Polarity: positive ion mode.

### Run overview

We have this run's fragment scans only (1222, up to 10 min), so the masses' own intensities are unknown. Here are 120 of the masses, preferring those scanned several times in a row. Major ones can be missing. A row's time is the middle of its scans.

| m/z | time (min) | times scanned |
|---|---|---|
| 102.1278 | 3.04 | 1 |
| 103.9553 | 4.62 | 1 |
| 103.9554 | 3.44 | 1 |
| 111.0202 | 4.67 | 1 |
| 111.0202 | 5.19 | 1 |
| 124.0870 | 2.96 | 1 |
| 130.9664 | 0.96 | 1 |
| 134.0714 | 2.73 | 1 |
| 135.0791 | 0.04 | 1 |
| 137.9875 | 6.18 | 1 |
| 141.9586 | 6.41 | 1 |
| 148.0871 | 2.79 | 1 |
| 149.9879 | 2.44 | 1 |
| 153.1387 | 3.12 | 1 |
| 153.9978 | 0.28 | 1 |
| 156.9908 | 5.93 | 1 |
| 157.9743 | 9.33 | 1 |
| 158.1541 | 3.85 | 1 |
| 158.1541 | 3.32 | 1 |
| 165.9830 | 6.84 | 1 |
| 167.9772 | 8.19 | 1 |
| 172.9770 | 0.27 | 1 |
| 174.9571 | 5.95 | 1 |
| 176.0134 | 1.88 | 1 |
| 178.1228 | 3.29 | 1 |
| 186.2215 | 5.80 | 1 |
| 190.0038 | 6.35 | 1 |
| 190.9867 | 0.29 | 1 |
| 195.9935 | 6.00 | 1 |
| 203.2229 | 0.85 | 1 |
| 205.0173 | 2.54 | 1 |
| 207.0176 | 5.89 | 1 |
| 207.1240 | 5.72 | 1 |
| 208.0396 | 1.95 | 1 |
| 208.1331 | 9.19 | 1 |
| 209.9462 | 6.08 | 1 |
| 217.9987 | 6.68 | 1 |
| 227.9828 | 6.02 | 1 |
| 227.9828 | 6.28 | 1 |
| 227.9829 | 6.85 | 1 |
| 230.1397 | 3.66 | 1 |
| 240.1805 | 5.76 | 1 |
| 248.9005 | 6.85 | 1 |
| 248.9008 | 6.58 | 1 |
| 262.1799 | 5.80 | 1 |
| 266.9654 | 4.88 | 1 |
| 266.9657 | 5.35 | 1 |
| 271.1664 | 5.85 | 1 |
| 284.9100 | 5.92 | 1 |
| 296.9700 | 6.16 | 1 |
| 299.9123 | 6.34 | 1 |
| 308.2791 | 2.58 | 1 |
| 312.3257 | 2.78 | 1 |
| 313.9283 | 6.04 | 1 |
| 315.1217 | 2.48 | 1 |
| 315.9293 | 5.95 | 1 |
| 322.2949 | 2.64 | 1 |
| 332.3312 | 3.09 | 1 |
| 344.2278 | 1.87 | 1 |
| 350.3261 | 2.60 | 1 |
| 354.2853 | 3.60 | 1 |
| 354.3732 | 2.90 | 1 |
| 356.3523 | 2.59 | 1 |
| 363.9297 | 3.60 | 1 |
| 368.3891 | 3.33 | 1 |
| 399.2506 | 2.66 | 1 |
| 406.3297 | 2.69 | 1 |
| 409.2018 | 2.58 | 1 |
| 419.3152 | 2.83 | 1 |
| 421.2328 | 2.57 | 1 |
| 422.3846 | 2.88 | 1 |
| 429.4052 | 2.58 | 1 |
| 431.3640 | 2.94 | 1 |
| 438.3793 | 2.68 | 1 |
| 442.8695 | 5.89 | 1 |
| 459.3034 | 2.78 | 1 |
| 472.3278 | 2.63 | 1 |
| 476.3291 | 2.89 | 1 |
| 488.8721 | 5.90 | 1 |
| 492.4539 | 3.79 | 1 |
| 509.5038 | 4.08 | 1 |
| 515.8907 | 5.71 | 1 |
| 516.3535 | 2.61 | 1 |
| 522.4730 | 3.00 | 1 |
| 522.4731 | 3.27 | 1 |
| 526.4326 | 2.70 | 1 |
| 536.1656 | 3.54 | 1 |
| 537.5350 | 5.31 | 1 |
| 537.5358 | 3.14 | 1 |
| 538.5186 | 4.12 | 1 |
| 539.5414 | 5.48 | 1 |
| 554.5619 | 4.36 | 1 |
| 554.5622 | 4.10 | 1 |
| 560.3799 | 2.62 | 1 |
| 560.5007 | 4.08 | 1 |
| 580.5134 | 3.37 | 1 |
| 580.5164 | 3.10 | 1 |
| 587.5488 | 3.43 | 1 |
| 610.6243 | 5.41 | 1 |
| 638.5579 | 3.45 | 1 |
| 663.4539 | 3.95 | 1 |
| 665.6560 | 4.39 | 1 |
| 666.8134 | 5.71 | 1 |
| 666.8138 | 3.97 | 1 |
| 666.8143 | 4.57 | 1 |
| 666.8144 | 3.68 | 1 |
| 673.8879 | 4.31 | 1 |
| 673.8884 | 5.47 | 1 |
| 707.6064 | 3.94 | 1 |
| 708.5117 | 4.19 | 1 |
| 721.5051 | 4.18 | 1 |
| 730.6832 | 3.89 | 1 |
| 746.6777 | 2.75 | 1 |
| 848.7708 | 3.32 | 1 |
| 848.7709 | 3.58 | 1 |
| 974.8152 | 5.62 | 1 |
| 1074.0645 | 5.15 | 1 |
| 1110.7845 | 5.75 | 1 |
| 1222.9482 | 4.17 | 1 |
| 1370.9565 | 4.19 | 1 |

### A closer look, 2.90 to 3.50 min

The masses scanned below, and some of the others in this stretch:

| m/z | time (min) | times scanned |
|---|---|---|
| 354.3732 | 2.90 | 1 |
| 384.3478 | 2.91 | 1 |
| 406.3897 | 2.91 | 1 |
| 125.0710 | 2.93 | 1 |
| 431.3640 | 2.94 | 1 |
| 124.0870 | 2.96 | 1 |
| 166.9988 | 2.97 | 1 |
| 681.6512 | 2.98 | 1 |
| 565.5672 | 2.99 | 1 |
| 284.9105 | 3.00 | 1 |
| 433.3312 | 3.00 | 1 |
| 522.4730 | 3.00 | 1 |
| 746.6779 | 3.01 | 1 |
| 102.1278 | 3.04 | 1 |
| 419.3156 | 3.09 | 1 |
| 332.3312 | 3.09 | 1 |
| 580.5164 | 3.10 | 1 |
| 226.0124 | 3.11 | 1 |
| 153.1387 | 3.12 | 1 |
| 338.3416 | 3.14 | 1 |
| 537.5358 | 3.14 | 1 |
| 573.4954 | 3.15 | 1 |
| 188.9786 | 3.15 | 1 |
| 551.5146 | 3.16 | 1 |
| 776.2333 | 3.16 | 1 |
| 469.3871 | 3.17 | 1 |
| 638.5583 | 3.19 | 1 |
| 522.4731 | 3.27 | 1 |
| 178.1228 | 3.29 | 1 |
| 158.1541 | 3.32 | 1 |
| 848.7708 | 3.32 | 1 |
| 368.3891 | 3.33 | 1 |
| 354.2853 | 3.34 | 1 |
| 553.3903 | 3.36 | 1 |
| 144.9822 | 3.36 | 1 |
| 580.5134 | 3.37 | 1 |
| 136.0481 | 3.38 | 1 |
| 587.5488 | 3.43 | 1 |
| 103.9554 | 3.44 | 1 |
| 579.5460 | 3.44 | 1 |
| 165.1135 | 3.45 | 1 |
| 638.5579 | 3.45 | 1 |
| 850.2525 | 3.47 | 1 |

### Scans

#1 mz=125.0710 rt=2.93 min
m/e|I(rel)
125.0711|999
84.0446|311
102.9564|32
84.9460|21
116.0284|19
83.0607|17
Ion formula C6H9N2O+; adduct and structure open. (p = 1.00).
Annotated peaks:
83.0607 C4H7N2+ (C2H2O lost)
84.0446 C4H6NO+ (C2H3N lost)
125.0711 C6H9N2O+ precursor

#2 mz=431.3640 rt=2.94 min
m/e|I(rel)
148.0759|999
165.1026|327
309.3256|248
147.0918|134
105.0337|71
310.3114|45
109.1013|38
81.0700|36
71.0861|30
Ion C27H47N2O2+, likely [M+H]+ of C27H46N2O2; structure open. (p = 1.00).
Annotated peaks:
105.0337 C7H5O+
147.0918 C9H11N2+
148.0759 C9H10NO+
165.1026 C9H13N2O+
309.3256 C20H41N2+ (C7H6O2 lost)
310.3114 C20H40NO+ (C7H7NO lost)

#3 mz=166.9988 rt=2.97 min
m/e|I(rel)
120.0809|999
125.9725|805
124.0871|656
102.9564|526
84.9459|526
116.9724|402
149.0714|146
Not annotated.

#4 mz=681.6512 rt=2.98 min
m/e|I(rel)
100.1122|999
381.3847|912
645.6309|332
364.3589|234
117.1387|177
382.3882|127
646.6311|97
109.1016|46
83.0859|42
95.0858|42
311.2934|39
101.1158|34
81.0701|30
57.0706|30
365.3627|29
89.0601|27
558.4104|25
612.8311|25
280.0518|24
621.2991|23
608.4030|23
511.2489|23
Ion C42H85N2O4+, likely [M+H]+ of C42H84N2O4; structure open. (p = 0.96).
Annotated peaks:
83.0859 C6H11+
95.0858 C7H11+
100.1122 C6H14N+
109.1016 C8H13+
117.1387 C6H17N2+
364.3589 C24H46NO+
381.3847 C24H49N2O+
645.6309 C42H81N2O2+ (2 H2O lost)

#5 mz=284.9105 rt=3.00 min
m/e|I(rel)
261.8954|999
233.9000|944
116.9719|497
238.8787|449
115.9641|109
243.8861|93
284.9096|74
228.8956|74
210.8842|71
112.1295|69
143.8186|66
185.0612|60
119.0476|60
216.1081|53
Likely inorganic or metal-containing ion. (p = 0.80)

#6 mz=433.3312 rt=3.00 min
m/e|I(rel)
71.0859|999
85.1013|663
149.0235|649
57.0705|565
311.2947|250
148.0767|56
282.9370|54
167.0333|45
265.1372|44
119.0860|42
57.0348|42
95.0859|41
Ion formula C27H45O4+; adduct and structure open. (p = 1.00). Likely class: Benzene and substituted derivatives.
Annotated peaks:
57.0705 C4H9+
71.0859 C5H11+
85.1013 C6H13+
95.0859 C7H11+
119.0860 C9H11+
149.0235 C8H5O3+
167.0333 C8H7O4+
311.2947 C20H39O2+ (C7H6O2 lost)

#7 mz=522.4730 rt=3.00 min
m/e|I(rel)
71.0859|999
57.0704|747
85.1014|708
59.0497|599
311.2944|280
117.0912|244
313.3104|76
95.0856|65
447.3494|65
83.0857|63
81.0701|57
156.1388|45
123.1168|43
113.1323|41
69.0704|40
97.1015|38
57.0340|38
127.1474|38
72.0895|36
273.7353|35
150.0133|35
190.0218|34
Ion C29H64NO6+, likely [M+NH4]+ of C29H60O6; structure open. (p = 0.93).
Ranked candidates for C29H60O6 [M+NH4]+:
CCCCCCCCCCCCCCOCC(C)OCC(C)OCC(C)OCC(C)OCC(C)O (in silico): 15%
not listed: 85%
Annotated peaks:
57.0704 C4H9+
59.0497 C3H7O+
71.0859 C5H11+
81.0701 C6H9+
83.0857 C6H11+
85.1014 C6H13+
95.0856 C7H11+
113.1323 C8H17+
117.0912 C6H13O2+
123.1168 C9H15+
156.1388 C9H18NO+

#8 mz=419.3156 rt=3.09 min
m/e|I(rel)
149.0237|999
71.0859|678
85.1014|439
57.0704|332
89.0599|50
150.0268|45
Ion C26H43O4+, likely [M+H]+ of C26H42O4; structure open. (p = 0.99).
Annotated peaks:
57.0704 C4H9+
71.0859 C5H11+
85.1014 C6H13+
149.0237 C8H5O3+

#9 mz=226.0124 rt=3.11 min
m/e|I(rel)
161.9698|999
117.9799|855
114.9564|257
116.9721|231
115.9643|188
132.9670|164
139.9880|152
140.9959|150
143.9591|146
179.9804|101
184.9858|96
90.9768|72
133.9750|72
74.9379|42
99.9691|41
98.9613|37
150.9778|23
Likely inorganic or metal-containing ion. (p = 0.80)

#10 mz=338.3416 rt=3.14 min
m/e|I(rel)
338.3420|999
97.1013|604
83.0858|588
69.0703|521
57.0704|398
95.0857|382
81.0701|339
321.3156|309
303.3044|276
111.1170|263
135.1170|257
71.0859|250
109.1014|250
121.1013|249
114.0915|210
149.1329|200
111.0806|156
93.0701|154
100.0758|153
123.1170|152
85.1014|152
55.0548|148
Ion C22H44NO+, likely [M+H]+ of C22H43NO; structure open. (p = 0.95). Likely class: Fatty Acyls.
Annotated peaks:
55.0548 C4H7+
57.0704 C4H9+
69.0703 C5H9+
71.0859 C5H11+
81.0701 C6H9+
83.0858 C6H11+
85.1014 C6H13+
93.0701 C7H9+
95.0857 C7H11+
97.1013 C7H13+
100.0758 C5H10NO+
109.1014 C8H13+
111.0806 C7H11O+
111.1170 C8H15+
114.0915 C6H12NO+
121.1013 C9H13+
123.1170 C9H15+
135.1170 C10H15+
149.1329 C11H17+
303.3044 C22H39+ (H2O + NH3 lost)
321.3156 C22H41O+ (NH3 lost)
338.3420 C22H44NO+ precursor

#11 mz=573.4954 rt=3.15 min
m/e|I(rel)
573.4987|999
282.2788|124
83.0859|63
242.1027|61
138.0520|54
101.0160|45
Best ion formula, uncertain: C34H66N2NaO3+. Another ion of the same compound would help confirm this. (p = 0.82).
Annotated peaks:
83.0859 C6H11+
138.0520 C5H9NNaO2+
282.2788 C18H36NO+
573.4987 C34H66N2NaO3+ precursor

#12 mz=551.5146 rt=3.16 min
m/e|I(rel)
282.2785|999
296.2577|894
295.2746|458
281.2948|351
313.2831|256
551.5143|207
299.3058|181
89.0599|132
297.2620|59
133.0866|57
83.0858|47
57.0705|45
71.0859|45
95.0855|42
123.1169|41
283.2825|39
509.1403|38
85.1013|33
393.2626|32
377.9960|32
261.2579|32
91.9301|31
Best ion formula, uncertain: C34H67N2O3+. (p = 0.84).
Annotated peaks:
57.0705 C4H9+
71.0859 C5H11+
83.0858 C6H11+
95.0855 C7H11+
123.1169 C9H15+
281.2948 C18H37N2+
282.2785 C18H36NO+
295.2746 C18H35N2O+
296.2577 C18H34NO2+
299.3058 C18H39N2O+
551.5143 C34H67N2O3+ precursor

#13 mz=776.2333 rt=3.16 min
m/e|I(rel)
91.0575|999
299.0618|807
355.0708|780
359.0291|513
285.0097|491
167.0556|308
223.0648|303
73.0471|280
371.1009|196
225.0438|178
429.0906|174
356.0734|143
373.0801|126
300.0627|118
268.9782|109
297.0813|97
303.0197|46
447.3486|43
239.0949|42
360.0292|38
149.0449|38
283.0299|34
Likely siloxane background ion. (p = 0.95)

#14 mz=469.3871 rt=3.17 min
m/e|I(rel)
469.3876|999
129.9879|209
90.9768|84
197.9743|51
Ion formula C26H54NaO5+; adduct and structure open. Another ion of the same compound would help confirm this.

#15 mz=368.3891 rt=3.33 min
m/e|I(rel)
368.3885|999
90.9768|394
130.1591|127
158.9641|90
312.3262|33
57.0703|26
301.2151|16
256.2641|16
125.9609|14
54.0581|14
Best ion formula, uncertain: C24H50NO+. The call may need more than this one scan.

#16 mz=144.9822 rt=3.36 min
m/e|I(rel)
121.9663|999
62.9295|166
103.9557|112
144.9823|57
Likely inorganic or metal-containing ion. (p = 0.80)

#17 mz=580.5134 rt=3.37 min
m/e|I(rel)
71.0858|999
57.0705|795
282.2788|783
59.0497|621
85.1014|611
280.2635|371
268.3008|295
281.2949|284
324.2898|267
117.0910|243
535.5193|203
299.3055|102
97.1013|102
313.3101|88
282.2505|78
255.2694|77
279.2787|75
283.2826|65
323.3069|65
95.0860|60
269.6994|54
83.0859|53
Best ion formula, uncertain: C32H70NO7+. (p = 0.88). Likely class: Organooxygen compounds. A better scan would help confirm this.
Annotated peaks:
57.0705 C4H9+
59.0497 C3H7O+
71.0858 C5H11+
83.0859 C6H11+
85.1014 C6H13+
95.0860 C7H11+
97.1013 C7H13+
117.0910 C6H13O2+
255.2694 C17H35O+
268.3008 C18H38N+
280.2635 C18H34NO+
282.2788 C18H36NO+
313.3101 C20H41O2+

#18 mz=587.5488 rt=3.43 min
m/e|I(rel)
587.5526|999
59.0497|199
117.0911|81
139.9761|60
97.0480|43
[M+Na]+ of C36H72N2O2; a weak lead is N-[2-(hexadecanoylamino)ethyl]octadecanamide, CCCCCCCCCCCCCCCCCC(=O)NCCNC(=O)CCCCCCCCCCCCCCC or something close to it. Another ion of the same compound would help confirm this. (p = 0.68).
Annotated peaks:
59.0497 C3H7O+
117.0911 C6H13O2+
587.5526 C36H72N2NaO2+ precursor

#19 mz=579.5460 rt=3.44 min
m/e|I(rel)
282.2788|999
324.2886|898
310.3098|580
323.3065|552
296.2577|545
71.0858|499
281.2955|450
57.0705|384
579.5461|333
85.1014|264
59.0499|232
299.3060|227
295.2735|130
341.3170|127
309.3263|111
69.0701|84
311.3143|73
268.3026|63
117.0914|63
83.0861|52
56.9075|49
Ion C36H71N2O3+, likely [M+H]+ of C36H70N2O3; structure open. (p = 0.76).
Ranked candidates for C36H70N2O3 [M+H]+:
CCCCCCCCCCCCCCCC(=O)NCCN(C(C)=O)C(=O)CCCCCCCCCCCCCCC (in silico): 15%
not listed: 85%
Annotated peaks:
57.0705 C4H9+
59.0499 C3H7O+
69.0701 C5H9+
71.0858 C5H11+
83.0861 C6H11+
85.1014 C6H13+
117.0914 C6H13O2+
281.2955 C18H37N2+
282.2788 C18H36NO+
295.2735 C18H35N2O+
296.2577 C18H34NO2+
299.3060 C18H39N2O+
309.3263 C20H41N2+
310.3098 C20H40NO+
323.3065 C20H39N2O+
324.2886 C20H38NO2+
341.3170 C20H41N2O2+
579.5461 C36H71N2O3+ precursor

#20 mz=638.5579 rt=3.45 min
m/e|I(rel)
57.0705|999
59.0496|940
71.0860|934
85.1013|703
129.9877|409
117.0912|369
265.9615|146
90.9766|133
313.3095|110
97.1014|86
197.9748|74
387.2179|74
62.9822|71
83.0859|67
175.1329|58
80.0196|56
Ion C35H76NO8+, likely [M+NH4]+ of C35H72O8; structure open. (p = 0.86). Likely class: Organooxygen compounds.
Ranked candidates for C35H72O8 [M+NH4]+:
CCCCCCCCCCCCCCOCC(C)OCC(C)OCC(C)OCC(C)OCC(C)OCC(C)OCC(C)O (in silico): 16%
not listed: 84%
Annotated peaks:
57.0705 C4H9+
59.0496 C3H7O+
71.0860 C5H11+
83.0859 C6H11+
85.1013 C6H13+
97.1014 C7H13+
117.0912 C6H13O2+
175.1329 C9H19O3+
313.3095 C20H41O2+

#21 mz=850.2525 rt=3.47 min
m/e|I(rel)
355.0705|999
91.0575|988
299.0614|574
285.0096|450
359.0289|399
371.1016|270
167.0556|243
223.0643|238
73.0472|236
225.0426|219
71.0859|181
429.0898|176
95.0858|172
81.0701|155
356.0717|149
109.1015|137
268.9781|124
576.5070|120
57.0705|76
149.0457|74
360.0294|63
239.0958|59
Likely siloxane background ion. (p = 0.95)

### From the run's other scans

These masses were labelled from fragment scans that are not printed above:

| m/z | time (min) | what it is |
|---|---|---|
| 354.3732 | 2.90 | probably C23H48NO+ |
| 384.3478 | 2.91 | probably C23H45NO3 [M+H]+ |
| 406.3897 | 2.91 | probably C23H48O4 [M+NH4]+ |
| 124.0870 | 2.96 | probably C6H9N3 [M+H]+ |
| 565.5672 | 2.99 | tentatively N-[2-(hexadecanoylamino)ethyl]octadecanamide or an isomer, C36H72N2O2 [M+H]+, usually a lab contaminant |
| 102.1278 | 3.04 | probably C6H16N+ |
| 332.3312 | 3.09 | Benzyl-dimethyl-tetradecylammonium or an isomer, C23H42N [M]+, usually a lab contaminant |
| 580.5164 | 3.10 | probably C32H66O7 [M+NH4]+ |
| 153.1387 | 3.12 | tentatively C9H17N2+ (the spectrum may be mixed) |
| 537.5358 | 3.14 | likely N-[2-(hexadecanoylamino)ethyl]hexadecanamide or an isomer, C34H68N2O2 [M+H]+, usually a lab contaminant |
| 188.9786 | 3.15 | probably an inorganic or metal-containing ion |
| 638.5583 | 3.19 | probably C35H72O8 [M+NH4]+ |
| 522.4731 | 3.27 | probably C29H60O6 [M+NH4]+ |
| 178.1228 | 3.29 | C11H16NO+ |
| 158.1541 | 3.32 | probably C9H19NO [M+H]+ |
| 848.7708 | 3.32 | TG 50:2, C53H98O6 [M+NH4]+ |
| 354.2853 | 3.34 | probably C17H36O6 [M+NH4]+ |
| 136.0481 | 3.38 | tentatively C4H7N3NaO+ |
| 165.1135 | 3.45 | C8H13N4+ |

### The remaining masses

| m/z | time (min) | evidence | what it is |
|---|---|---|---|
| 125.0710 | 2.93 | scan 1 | C6H9N2O+ |
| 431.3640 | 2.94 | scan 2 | probably C27H46N2O2 [M+H]+ |
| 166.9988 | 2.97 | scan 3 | not assigned |
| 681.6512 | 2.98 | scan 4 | probably C42H84N2O4 [M+H]+ |
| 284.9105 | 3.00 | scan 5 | probably an inorganic or metal-containing ion |
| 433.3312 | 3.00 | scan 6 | C27H45O4+ |
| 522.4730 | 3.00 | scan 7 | probably C29H60O6 [M+NH4]+ |
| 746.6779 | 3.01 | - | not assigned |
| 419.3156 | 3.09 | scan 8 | probably C26H42O4 [M+H]+ |
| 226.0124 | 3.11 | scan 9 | probably an inorganic or metal-containing ion |
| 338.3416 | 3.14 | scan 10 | probably C22H43NO [M+H]+ |
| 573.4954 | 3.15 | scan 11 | tentatively C34H66N2NaO3+ |
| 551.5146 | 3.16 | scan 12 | tentatively C34H67N2O3+ |
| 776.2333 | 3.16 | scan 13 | probably a siloxane background ion |
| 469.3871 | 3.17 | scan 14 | probably C26H54NaO5+ |
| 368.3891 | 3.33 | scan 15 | tentatively C24H50NO+ |
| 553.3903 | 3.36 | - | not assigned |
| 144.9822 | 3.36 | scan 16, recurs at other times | probably an inorganic or metal-containing ion (perhaps background, or a peak's tail) |
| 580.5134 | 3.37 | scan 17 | tentatively C32H70NO7+ |
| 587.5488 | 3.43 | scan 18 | tentatively N-[2-(hexadecanoylamino)ethyl]octadecanamide or an isomer, C36H72N2O2 [M+Na]+, usually a lab contaminant |
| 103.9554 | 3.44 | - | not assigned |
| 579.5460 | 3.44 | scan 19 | probably C36H70N2O3 [M+H]+ |
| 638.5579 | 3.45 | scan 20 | probably C35H72O8 [M+NH4]+ |
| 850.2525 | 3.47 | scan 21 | probably a siloxane background ion |